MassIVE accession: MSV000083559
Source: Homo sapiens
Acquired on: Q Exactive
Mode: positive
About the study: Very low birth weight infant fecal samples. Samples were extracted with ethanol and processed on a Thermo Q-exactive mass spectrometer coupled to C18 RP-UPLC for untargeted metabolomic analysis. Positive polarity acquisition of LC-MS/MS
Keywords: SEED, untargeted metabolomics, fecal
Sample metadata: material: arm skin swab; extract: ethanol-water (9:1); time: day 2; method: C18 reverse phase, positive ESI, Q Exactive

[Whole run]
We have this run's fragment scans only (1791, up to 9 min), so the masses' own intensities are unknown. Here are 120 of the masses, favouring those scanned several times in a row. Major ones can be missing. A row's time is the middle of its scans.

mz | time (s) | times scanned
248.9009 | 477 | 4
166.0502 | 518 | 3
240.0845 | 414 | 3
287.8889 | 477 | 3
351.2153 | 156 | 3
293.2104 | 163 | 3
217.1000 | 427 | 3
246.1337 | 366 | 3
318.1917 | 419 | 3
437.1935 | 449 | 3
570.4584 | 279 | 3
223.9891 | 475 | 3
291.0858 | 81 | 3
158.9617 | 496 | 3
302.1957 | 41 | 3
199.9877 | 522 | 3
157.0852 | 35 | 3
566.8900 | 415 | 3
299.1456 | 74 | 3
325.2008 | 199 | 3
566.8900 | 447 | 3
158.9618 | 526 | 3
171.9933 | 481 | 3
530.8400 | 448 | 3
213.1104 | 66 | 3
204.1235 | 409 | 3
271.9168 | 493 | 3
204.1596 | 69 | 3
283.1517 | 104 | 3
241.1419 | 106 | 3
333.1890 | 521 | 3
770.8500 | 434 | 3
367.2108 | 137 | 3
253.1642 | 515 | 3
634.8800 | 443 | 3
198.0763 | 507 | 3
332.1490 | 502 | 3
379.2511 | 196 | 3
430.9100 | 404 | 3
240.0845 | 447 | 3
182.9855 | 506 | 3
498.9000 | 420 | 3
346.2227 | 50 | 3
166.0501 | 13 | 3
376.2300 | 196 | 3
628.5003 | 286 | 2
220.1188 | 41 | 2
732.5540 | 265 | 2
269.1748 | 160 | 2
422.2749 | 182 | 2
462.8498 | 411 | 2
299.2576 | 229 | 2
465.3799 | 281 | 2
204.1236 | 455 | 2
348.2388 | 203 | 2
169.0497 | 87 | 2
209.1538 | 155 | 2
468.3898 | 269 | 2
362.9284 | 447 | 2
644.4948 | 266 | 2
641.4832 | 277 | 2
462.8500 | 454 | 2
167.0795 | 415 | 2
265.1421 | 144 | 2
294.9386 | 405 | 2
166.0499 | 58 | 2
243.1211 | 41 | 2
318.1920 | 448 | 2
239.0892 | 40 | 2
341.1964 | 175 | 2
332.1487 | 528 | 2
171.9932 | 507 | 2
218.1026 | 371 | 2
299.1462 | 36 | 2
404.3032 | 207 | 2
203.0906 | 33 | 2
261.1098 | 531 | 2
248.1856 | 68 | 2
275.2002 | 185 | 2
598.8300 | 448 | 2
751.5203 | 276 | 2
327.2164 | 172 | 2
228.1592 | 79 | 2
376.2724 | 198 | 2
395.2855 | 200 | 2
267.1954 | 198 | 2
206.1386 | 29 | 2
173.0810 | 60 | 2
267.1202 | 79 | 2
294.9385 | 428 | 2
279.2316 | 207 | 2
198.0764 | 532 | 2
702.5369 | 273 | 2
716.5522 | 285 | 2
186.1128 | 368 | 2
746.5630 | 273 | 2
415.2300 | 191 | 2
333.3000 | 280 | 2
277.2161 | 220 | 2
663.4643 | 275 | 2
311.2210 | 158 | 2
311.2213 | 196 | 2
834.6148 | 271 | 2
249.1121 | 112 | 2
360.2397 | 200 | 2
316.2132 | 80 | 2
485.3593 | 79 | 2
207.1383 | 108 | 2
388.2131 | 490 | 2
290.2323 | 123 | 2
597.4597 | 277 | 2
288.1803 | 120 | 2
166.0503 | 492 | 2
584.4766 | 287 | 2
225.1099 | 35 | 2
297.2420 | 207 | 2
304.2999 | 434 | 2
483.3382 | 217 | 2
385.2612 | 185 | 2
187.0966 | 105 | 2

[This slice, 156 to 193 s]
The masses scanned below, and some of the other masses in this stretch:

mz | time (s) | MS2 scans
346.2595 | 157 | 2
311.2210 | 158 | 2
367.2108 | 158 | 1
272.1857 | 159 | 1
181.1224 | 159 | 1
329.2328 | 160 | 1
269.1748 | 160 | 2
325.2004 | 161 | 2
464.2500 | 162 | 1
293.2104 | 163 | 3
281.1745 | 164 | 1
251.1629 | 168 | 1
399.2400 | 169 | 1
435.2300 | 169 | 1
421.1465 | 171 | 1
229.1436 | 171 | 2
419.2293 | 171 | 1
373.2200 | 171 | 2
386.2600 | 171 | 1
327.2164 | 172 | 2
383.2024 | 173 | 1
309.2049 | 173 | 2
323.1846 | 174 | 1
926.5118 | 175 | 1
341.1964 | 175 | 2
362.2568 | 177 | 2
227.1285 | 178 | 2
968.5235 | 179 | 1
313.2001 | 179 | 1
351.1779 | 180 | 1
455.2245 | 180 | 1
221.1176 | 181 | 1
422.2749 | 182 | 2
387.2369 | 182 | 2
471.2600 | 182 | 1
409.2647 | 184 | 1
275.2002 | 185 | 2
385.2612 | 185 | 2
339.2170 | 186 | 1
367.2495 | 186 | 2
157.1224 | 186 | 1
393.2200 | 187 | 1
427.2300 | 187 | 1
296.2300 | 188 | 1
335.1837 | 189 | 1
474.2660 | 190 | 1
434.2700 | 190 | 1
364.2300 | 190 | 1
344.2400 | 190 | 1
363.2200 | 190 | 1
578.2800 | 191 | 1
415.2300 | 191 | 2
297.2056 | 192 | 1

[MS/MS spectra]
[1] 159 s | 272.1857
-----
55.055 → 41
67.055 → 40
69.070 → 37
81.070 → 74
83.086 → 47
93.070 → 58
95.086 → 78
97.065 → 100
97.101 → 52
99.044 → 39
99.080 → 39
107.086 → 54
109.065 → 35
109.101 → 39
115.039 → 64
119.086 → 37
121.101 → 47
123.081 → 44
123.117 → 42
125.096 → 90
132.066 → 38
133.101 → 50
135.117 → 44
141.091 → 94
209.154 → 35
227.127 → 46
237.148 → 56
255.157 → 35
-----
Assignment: The ion is C14H26NO4+.
Peaks: 227.127 = C12H19O4+ loss of C2H7N; 209.154 = C13H21O2+ loss of CH5NO2; 141.091 = C8H13O2+; 135.117 = C10H15+; 133.101 = C10H13+; 125.096 = C8H13O+; 123.117 = C9H15+; 123.081 = C8H11O+; 121.101 = C9H13+; 119.086 = C9H11+; 115.039 = C5H7O3+; 109.101 = C8H13+; 109.065 = C7H9O+; 107.086 = C8H11+; 99.080 = C6H11O+; 99.044 = C5H7O2+; 97.101 = C7H13+; 97.065 = C6H9O+; 95.086 = C7H11+; 93.070 = C7H9+; 83.086 = C6H11+; 81.070 = C6H9+; 69.070 = C5H9+; 67.055 = C5H7+; 55.055 = C4H7+

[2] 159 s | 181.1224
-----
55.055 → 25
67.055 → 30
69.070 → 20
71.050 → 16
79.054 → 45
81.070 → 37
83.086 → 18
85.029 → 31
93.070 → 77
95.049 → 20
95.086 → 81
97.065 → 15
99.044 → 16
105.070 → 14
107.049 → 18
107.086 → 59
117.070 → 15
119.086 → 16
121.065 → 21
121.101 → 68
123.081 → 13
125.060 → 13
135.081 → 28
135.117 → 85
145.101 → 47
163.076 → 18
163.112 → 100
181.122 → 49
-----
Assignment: The ion is C11H17O2+.
Peaks: 181.122 = C11H17O2+ (precursor); 163.112 = C11H15O+ loss of H2O; 145.101 = C11H13+ loss of 2 H2O; 135.117 = C10H15+ loss of CH2O2; 135.081 = C9H11O+ loss of C2H6O; 125.060 = C7H9O2+ loss of C4H8; 123.081 = C8H11O+ loss of C3H6O; 121.101 = C9H13+ loss of C2H4O2; 121.065 = C8H9O+ loss of C3H8O; 119.086 = C9H11+ loss of C2H6O2; 117.070 = C9H9+; 107.086 = C8H11+ loss of C3H6O2; 107.049 = C7H7O+ loss of C4H10O; 105.070 = C8H9+ loss of C3H8O2; 99.044 = C5H7O2+ loss of C6H10; 97.065 = C6H9O+ loss of C5H8O; 95.086 = C7H11+ loss of C4H6O2; 95.049 = C6H7O+ loss of C5H10O; 93.070 = C7H9+ loss of C4H8O2; 85.029 = C4H5O2+ loss of C7H12; 83.086 = C6H11+ loss of C5H6O2; 81.070 = C6H9+; 79.054 = C6H7+; 71.050 = C4H7O+; 69.070 = C5H9+; 67.055 = C5H7+; 55.055 = C4H7+

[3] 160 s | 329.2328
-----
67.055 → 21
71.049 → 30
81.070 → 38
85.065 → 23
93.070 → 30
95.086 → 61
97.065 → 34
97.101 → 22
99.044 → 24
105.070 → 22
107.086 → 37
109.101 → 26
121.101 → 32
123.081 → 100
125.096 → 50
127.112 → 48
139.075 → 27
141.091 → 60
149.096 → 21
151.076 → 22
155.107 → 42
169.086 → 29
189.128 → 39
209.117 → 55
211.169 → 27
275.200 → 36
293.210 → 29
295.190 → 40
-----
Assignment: Ion C18H33O5+, likely [M+H]+ of C18H32O5; structure open.
Peaks: 295.190 = C17H27O4+; 293.210 = C18H29O3+ loss of 2 H2O; 275.200 = C18H27O2+ loss of 3 H2O; 211.169 = C13H23O2+; 169.086 = C9H13O3+; 155.107 = C9H15O2+; 151.076 = C9H11O2+; 149.096 = C10H13O+; 141.091 = C8H13O2+; 139.075 = C8H11O2+; 127.112 = C8H15O+; 125.096 = C8H13O+; 123.081 = C8H11O+; 121.101 = C9H13+; 109.101 = C8H13+; 107.086 = C8H11+; 105.070 = C8H9+; 99.044 = C5H7O2+; 97.101 = C7H13+; 97.065 = C6H9O+; 95.086 = C7H11+; 93.070 = C7H9+; 85.065 = C5H9O+; 81.070 = C6H9+; 71.049 = C4H7O+; 67.055 = C5H7+

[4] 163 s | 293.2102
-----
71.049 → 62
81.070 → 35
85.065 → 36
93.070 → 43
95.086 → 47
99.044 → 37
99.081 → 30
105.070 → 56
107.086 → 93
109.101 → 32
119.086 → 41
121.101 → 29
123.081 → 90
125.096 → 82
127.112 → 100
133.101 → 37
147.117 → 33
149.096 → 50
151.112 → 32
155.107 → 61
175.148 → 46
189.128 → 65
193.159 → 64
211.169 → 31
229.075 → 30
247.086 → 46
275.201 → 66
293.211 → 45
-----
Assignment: The ion is C18H29O3+.
Peaks: 293.211 = C18H29O3+ (precursor); 275.201 = C18H27O2+ loss of H2O; 211.169 = C13H23O2+ loss of C5H6O; 193.159 = C13H21O+; 189.128 = C13H17O+; 175.148 = C13H19+; 155.107 = C9H15O2+; 151.112 = C10H15O+; 149.096 = C10H13O+; 147.117 = C11H15+; 133.101 = C10H13+; 127.112 = C8H15O+; 125.096 = C8H13O+; 123.081 = C8H11O+; 121.101 = C9H13+; 119.086 = C9H11+; 109.101 = C8H13+; 107.086 = C8H11+; 105.070 = C8H9+; 99.081 = C6H11O+; 99.044 = C5H7O2+; 95.086 = C7H11+; 93.070 = C7H9+; 85.065 = C5H9O+; 81.070 = C6H9+; 71.049 = C4H7O+

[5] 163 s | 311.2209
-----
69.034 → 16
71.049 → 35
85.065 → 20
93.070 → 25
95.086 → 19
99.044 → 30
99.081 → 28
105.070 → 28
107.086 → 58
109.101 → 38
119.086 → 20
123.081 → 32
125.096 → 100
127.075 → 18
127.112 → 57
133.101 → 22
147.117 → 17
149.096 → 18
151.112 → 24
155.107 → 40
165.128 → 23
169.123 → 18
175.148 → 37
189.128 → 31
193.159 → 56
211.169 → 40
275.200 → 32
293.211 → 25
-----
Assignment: Comes out with scan 3, and together they fit one molecule, C18H32O5, as [M+H]+ there and [M+H-H2O]+ here. That would make the ion C18H31O4+.
Peaks: 293.211 = C18H29O3+ loss of H2O; 275.200 = C18H27O2+ loss of 2 H2O; 211.169 = C13H23O2+; 193.159 = C13H21O+; 175.148 = C13H19+; 169.123 = C10H17O2+; 165.128 = C11H17O+; 155.107 = C9H15O2+; 151.112 = C10H15O+; 149.096 = C10H13O+; 147.117 = C11H15+; 133.101 = C10H13+; 127.112 = C8H15O+; 127.075 = C7H11O2+; 125.096 = C8H13O+; 123.081 = C8H11O+; 119.086 = C9H11+; 109.101 = C8H13+; 107.086 = C8H11+; 105.070 = C8H9+; 99.081 = C6H11O+; 99.044 = C5H7O2+; 95.086 = C7H11+; 93.070 = C7H9+; 85.065 = C5H9O+; 71.049 = C4H7O+; 69.034 = C4H5O+

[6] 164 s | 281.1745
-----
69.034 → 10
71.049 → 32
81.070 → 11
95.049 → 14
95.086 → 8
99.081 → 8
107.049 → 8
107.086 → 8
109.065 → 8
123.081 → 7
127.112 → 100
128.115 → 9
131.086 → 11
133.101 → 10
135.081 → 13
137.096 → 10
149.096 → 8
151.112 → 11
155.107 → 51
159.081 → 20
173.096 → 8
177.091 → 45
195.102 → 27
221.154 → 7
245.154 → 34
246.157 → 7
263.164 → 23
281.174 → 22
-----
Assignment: The ion is C16H25O4+.
Peaks: 281.174 = C16H25O4+ (precursor); 263.164 = C16H23O3+ loss of H2O; 245.154 = C16H21O2+ loss of 2 H2O; 221.154 = C14H21O2+ loss of C2H4O2; 195.102 = C11H15O3+ loss of C5H10O; 177.091 = C11H13O2+; 155.107 = C9H15O2+; 151.112 = C10H15O+; 149.096 = C10H13O+; 137.096 = C9H13O+; 135.081 = C9H11O+; 133.101 = C10H13+; 131.086 = C10H11+; 127.112 = C8H15O+; 123.081 = C8H11O+; 109.065 = C7H9O+; 107.086 = C8H11+; 107.049 = C7H7O+; 99.081 = C6H11O+; 95.086 = C7H11+; 95.049 = C6H7O+; 81.070 = C6H9+; 71.049 = C4H7O+; 69.034 = C4H5O+

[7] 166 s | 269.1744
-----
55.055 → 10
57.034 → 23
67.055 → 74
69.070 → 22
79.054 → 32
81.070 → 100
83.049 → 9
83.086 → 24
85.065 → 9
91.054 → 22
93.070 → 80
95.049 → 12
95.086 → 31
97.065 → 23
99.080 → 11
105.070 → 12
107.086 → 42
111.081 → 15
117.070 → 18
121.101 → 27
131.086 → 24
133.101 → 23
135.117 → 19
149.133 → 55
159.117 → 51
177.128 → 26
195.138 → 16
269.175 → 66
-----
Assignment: The ion is C15H25O4+.
Peaks: 269.175 = C15H25O4+ (precursor); 195.138 = C12H19O2+ loss of C3H6O2; 177.128 = C12H17O+ loss of C3H8O3; 159.117 = C12H15+; 149.133 = C11H17+; 135.117 = C10H15+; 133.101 = C10H13+; 131.086 = C10H11+; 121.101 = C9H13+; 117.070 = C9H9+; 111.081 = C7H11O+; 107.086 = C8H11+; 105.070 = C8H9+; 99.080 = C6H11O+; 97.065 = C6H9O+; 95.086 = C7H11+; 95.049 = C6H7O+; 93.070 = C7H9+; 91.054 = C7H7+; 85.065 = C5H9O+; 83.086 = C6H11+; 83.049 = C5H7O+; 81.070 = C6H9+; 79.054 = C6H7+; 69.070 = C5H9+; 67.055 = C5H7+; 57.034 = C3H5O+; 55.055 = C4H7+

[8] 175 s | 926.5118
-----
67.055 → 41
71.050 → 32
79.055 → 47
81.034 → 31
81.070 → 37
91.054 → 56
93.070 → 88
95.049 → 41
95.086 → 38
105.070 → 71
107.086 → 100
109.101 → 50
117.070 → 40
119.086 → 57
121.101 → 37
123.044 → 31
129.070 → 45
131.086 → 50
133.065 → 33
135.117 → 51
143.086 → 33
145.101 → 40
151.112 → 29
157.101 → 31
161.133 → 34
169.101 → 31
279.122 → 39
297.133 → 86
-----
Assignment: C47H75NO17, seen as [M+H]+. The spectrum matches Nystatin, CC1C=CC=CCCC=CC=CC=CC=CC(OC2OC(C)C(O)C(N)C2O)CC2OC(O)(CC(O)C(O)CCC(O)CC(O)CC(O)CC(=O)OC(C)C(C)C1O)CC(O)C2C(=O)O (MSI level 2). (Organic oxygen compounds / Organooxygen compounds).
Peaks: 297.133 = C15H21O6+; 279.122 = C15H19O5+; 169.101 = C13H13+; 161.133 = C12H17+; 157.101 = C12H13+; 151.112 = C10H15O+; 145.101 = C11H13+; 143.086 = C11H11+; 135.117 = C10H15+; 133.065 = C9H9O+; 131.086 = C10H11+; 129.070 = C10H9+; 123.044 = C7H7O2+; 121.101 = C9H13+; 119.086 = C9H11+; 117.070 = C9H9+; 109.101 = C8H13+; 107.086 = C8H11+; 105.070 = C8H9+; 95.086 = C7H11+; 95.049 = C6H7O+; 93.070 = C7H9+; 91.054 = C7H7+; 81.070 = C6H9+; 81.034 = C5H5O+; 79.055 = C6H7+; 71.050 = C4H7O+; 67.055 = C5H7+

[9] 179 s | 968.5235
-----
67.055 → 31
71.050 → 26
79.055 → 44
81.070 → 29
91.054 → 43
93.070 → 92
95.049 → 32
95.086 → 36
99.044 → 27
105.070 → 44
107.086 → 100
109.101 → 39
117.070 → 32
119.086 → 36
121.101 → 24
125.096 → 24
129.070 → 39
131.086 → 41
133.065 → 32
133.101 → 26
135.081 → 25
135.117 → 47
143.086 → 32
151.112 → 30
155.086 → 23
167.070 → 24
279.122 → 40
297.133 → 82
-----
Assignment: Best ion formula, uncertain: C49H78NO18+.
Peaks: 297.133 = C15H21O6+; 279.122 = C15H19O5+; 167.070 = C9H11O3+; 155.086 = C12H11+; 151.112 = C10H15O+; 143.086 = C11H11+; 135.117 = C10H15+; 135.081 = C9H11O+; 133.101 = C10H13+; 133.065 = C9H9O+; 131.086 = C10H11+; 129.070 = C10H9+; 125.096 = C8H13O+; 121.101 = C9H13+; 119.086 = C9H11+; 117.070 = C9H9+; 109.101 = C8H13+; 107.086 = C8H11+; 105.070 = C8H9+; 99.044 = C5H7O2+; 95.086 = C7H11+; 95.049 = C6H7O+; 93.070 = C7H9+; 91.054 = C7H7+; 81.070 = C6H9+; 79.055 = C6H7+; 71.050 = C4H7O+; 67.055 = C5H7+

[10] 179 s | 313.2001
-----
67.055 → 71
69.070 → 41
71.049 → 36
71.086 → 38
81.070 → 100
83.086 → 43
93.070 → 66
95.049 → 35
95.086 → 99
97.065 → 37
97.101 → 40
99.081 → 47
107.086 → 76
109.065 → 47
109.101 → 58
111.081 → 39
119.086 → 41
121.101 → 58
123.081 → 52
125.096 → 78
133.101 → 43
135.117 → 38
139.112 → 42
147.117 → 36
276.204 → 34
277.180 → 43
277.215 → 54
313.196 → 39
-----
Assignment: Level 3: related to the [M+H]+ ion of Sterebin A, CC(=O)C=CC1C(C)(O)C(O)C(O)C2C(C)(C)CCCC21C, with +O -CH2 (+1.9793 Da). Formula C17H28O5, [M+H]+. The scaffold is a hypothesis.
Peaks: 147.117 = C11H15+; 135.117 = C10H15+; 133.101 = C10H13+; 125.096 = C8H13O+; 123.081 = C8H11O+; 121.101 = C9H13+; 119.086 = C9H11+; 111.081 = C7H11O+; 109.101 = C8H13+; 109.065 = C7H9O+; 107.086 = C8H11+; 99.081 = C6H11O+; 97.101 = C7H13+; 97.065 = C6H9O+; 95.086 = C7H11+; 95.049 = C6H7O+; 93.070 = C7H9+; 83.086 = C6H11+; 81.070 = C6H9+; 71.086 = C5H11+; 71.049 = C4H7O+; 69.070 = C5H9+; 67.055 = C5H7+

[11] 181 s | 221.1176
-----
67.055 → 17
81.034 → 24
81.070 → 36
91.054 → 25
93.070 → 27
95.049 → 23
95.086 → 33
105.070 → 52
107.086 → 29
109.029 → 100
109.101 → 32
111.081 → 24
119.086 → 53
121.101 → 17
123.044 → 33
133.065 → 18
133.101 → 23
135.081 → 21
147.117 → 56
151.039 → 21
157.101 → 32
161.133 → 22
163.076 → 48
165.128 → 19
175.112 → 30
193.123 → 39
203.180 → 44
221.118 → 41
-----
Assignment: The ion is C13H17O3+.
Peaks: 221.118 = C13H17O3+ (precursor); 193.123 = C12H17O2+ loss of CO; 175.112 = C12H15O+ loss of CH2O2; 165.128 = C11H17O+ loss of C2O2; 163.076 = C10H11O2+ loss of C3H6O; 157.101 = C12H13+ loss of CH2O2 + H2O; 151.039 = C8H7O3+ loss of C5H10; 147.117 = C11H15+ loss of C2H2O3; 135.081 = C9H11O+ loss of C4H6O2; 133.101 = C10H13+ loss of C3H4O3; 133.065 = C9H9O+ loss of C4H8O2; 123.044 = C7H7O2+ loss of C6H10O; 121.101 = C9H13+; 119.086 = C9H11+; 111.081 = C7H11O+; 109.101 = C8H13+; 109.029 = C6H5O2+; 107.086 = C8H11+; 105.070 = C8H9+; 95.086 = C7H11+; 95.049 = C6H7O+; 93.070 = C7H9+; 91.054 = C7H7+; 81.070 = C6H9+; 81.034 = C5H5O+; 67.055 = C5H7+
Chance of each structure for C13H18O4 [M+H-H2O]+: 0.37 8-(5-formylfuran-2-yl)octanoic acid, O=Cc1ccc(CCCCCCCC(=O)O)o1; 0.63 other

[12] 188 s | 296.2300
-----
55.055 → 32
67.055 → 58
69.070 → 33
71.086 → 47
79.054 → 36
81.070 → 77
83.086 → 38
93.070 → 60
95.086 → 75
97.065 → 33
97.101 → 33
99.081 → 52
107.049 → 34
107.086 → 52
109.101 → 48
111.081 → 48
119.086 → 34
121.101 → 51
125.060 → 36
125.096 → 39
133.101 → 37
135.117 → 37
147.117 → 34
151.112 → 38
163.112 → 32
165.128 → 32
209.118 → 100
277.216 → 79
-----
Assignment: Best ion formula, uncertain: C18H31O3+. What was isolated is the M+1 isotope of that ion.

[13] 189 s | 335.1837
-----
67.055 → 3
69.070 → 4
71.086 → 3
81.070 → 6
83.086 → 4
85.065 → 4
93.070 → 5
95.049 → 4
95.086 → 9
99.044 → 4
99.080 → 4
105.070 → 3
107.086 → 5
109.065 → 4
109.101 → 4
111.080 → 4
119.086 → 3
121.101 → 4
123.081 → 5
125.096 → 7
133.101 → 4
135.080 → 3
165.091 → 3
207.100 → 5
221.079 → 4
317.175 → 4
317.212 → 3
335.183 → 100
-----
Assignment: Ion C17H28NaO5+, likely [M+Na]+ of C17H28O5; structure open. This scan alone may not settle the call.
Peaks: 335.183 = C17H28NaO5+ (precursor); 221.079 = C10H14NaO4+; 207.100 = C10H16NaO3+; 165.091 = C10H13O2+; 135.080 = C9H11O+; 133.101 = C10H13+; 125.096 = C8H13O+; 123.081 = C8H11O+; 121.101 = C9H13+; 119.086 = C9H11+; 111.080 = C7H11O+; 109.101 = C8H13+; 109.065 = C7H9O+; 107.086 = C8H11+; 105.070 = C8H9+; 99.080 = C6H11O+; 99.044 = C5H7O2+; 95.086 = C7H11+; 95.049 = C6H7O+; 93.070 = C7H9+; 85.065 = C5H9O+; 83.086 = C6H11+; 81.070 = C6H9+; 71.086 = C5H11+; 69.070 = C5H9+; 67.055 = C5H7+

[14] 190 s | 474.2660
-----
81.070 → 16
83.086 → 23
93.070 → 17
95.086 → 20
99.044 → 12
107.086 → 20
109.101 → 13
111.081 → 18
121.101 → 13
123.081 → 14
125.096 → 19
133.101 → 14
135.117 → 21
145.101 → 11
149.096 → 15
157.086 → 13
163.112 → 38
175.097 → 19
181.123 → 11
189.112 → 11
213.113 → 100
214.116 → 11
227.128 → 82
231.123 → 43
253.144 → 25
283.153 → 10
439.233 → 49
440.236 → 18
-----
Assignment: Fragments with one fitting formula: 163.112 C11H15O+, 157.086 C8H13O3+, 149.096 C10H13O+, 145.101 C11H13+, 135.117 C10H15+, 133.101 C10H13+, 125.096 C8H13O+, 123.081 C8H11O+, 121.101 C9H13+, 111.081 C7H11O+, 109.101 C8H13+, 107.086 C8H11+, 99.044 C5H7O2+, 95.086 C7H11+, 93.070 C7H9+, 83.086 C6H11+, 81.070 C6H9+.

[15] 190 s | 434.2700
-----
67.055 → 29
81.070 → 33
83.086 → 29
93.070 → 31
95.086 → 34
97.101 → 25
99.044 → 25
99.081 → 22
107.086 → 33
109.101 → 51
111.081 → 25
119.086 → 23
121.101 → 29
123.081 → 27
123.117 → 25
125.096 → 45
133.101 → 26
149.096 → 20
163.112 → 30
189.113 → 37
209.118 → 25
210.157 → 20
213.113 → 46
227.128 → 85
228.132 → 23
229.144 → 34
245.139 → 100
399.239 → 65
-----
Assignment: Fragments with one fitting formula: 163.112 C11H15O+, 149.096 C10H13O+, 133.101 C10H13+, 125.096 C8H13O+, 123.117 C9H15+, 123.081 C8H11O+, 121.101 C9H13+, 119.086 C9H11+, 111.081 C7H11O+, 109.101 C8H13+, 107.086 C8H11+, 99.081 C6H11O+, 99.044 C5H7O2+, 97.101 C7H13+, 95.086 C7H11+, 93.070 C7H9+, 83.086 C6H11+, 81.070 C6H9+, 67.055 C5H7+.

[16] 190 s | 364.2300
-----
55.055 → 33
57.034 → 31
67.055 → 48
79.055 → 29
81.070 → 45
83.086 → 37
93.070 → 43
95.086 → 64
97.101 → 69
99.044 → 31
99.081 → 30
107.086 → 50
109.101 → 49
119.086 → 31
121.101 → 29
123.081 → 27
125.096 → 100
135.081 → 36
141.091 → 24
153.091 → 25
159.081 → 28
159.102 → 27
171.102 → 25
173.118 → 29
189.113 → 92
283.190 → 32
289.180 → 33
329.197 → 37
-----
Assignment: Fragments with one fitting formula: 159.102 C8H15O3+, 141.091 C8H13O2+, 135.081 C9H11O+, 125.096 C8H13O+, 123.081 C8H11O+, 121.101 C9H13+, 119.086 C9H11+, 109.101 C8H13+, 107.086 C8H11+, 99.081 C6H11O+, 99.044 C5H7O2+, 97.101 C7H13+, 95.086 C7H11+, 93.070 C7H9+, 83.086 C6H11+, 81.070 C6H9+, 79.055 C6H7+, 67.055 C5H7+, 57.034 C3H5O+, 55.055 C4H7+.

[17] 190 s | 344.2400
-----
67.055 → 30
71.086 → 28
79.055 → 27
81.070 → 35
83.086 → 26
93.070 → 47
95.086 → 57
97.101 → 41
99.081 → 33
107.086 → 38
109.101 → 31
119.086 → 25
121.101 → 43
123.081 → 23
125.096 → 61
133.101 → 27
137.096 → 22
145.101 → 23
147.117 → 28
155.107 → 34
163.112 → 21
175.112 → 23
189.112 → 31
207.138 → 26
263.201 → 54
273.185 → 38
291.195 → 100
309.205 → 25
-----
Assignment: Fragments with one fitting formula: 147.117 C11H15+, 145.101 C11H13+, 137.096 C9H13O+, 133.101 C10H13+, 125.096 C8H13O+, 123.081 C8H11O+, 121.101 C9H13+, 119.086 C9H11+, 109.101 C8H13+, 107.086 C8H11+, 99.081 C6H11O+, 97.101 C7H13+, 95.086 C7H11+, 93.070 C7H9+, 83.086 C6H11+, 81.070 C6H9+, 79.055 C6H7+, 71.086 C5H11+, 67.055 C5H7+.

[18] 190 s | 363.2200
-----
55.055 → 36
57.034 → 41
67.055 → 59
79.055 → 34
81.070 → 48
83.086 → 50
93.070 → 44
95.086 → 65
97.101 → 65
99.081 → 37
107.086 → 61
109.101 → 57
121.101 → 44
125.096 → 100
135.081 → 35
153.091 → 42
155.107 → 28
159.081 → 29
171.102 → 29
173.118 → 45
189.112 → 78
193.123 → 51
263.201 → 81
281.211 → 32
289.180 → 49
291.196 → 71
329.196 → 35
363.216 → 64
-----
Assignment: Fragments with one fitting formula: 173.118 C9H17O3+, 171.102 C9H15O3+, 155.107 C9H15O2+, 135.081 C9H11O+, 125.096 C8H13O+, 121.101 C9H13+, 109.101 C8H13+, 107.086 C8H11+, 99.081 C6H11O+, 97.101 C7H13+, 95.086 C7H11+, 93.070 C7H9+, 83.086 C6H11+, 81.070 C6H9+, 79.055 C6H7+, 67.055 C5H7+, 57.034 C3H5O+, 55.055 C4H7+. Tentative formulas, best first: C18H35O5S+, score 0.36.

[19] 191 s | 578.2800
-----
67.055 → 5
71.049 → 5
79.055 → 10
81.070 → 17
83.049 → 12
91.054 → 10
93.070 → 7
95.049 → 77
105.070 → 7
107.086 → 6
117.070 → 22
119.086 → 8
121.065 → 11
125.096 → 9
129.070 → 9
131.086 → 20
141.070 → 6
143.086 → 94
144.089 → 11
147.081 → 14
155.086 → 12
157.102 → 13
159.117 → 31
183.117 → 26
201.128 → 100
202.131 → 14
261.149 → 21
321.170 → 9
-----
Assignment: Ion C26H44NO13+, likely [M+NH4]+ of C26H40O13; structure open.
Peaks: 321.170 = C18H25O5+; 261.149 = C16H21O3+; 201.128 = C14H17O+; 183.117 = C14H15+; 159.117 = C12H15+; 157.102 = C12H13+; 155.086 = C12H11+; 147.081 = C10H11O+; 143.086 = C11H11+; 141.070 = C11H9+; 131.086 = C10H11+; 129.070 = C10H9+; 125.096 = C8H13O+; 121.065 = C8H9O+; 119.086 = C9H11+; 117.070 = C9H9+; 107.086 = C8H11+; 105.070 = C8H9+; 95.049 = C6H7O+; 93.070 = C7H9+; 91.054 = C7H7+; 83.049 = C5H7O+; 81.070 = C6H9+; 79.055 = C6H7+; 71.049 = C4H7O+; 67.055 = C5H7+

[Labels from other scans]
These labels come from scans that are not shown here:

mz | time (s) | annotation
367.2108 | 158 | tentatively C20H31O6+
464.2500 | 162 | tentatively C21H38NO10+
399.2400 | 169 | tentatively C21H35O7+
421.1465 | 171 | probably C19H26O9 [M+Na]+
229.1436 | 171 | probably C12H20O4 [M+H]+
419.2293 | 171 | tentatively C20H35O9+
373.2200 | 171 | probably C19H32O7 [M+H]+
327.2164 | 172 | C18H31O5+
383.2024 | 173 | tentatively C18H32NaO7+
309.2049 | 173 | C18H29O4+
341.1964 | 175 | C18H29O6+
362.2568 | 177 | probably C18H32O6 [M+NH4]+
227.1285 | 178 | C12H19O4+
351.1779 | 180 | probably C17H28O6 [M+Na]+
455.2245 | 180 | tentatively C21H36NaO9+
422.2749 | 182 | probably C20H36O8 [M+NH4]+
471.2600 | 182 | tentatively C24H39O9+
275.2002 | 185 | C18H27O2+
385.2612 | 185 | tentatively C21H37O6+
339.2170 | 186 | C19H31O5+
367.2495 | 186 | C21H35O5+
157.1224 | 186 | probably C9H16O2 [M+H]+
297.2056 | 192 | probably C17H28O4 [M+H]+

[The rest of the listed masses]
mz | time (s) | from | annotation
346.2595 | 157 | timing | probably [M+NH4]+ of the molecule that gives 329.2328 (C18H32O5)
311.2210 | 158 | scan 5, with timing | probably [M+H-H2O]+ of the molecule that gives 329.2328 (C18H32O5)
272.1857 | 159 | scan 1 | C14H26NO4+
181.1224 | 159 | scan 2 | C11H17O2+
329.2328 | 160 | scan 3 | probably C18H32O5 [M+H]+
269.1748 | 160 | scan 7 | C15H25O4+
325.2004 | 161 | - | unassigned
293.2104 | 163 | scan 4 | C18H29O3+
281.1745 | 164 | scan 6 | C16H25O4+
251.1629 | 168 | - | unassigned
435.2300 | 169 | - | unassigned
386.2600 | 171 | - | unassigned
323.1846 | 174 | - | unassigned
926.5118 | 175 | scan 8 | putatively Nystatin, C47H75NO17 [M+H]+
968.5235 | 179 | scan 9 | tentatively C49H78NO18+
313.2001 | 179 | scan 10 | probably C17H28O5 [M+H]+
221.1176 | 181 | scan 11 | C13H17O3+
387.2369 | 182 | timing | probably [M+H-H2O]+ of the molecule that gives 422.2749 (C20H36O8)
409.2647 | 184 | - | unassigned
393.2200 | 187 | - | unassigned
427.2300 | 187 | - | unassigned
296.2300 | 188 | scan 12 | perhaps an isotope peak of C18H31O3+
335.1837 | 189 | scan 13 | probably C17H28O5 [M+Na]+
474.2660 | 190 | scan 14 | unassigned
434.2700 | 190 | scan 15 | unassigned
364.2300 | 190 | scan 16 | unassigned
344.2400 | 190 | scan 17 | unassigned
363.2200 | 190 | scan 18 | unassigned
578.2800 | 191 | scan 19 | probably C26H40O13 [M+NH4]+
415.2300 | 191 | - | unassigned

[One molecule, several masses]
- At 160 s, 3 masses probably come from one molecule, C18H32O5: 329.2328 [M+H]+, 346.2595 [M+NH4]+ and 311.2210 [M+H-H2O]+.
- At 182 s, 2 masses probably come from one molecule, C20H36O8: 422.2749 [M+NH4]+ and 387.2369 [M+H-H2O]+.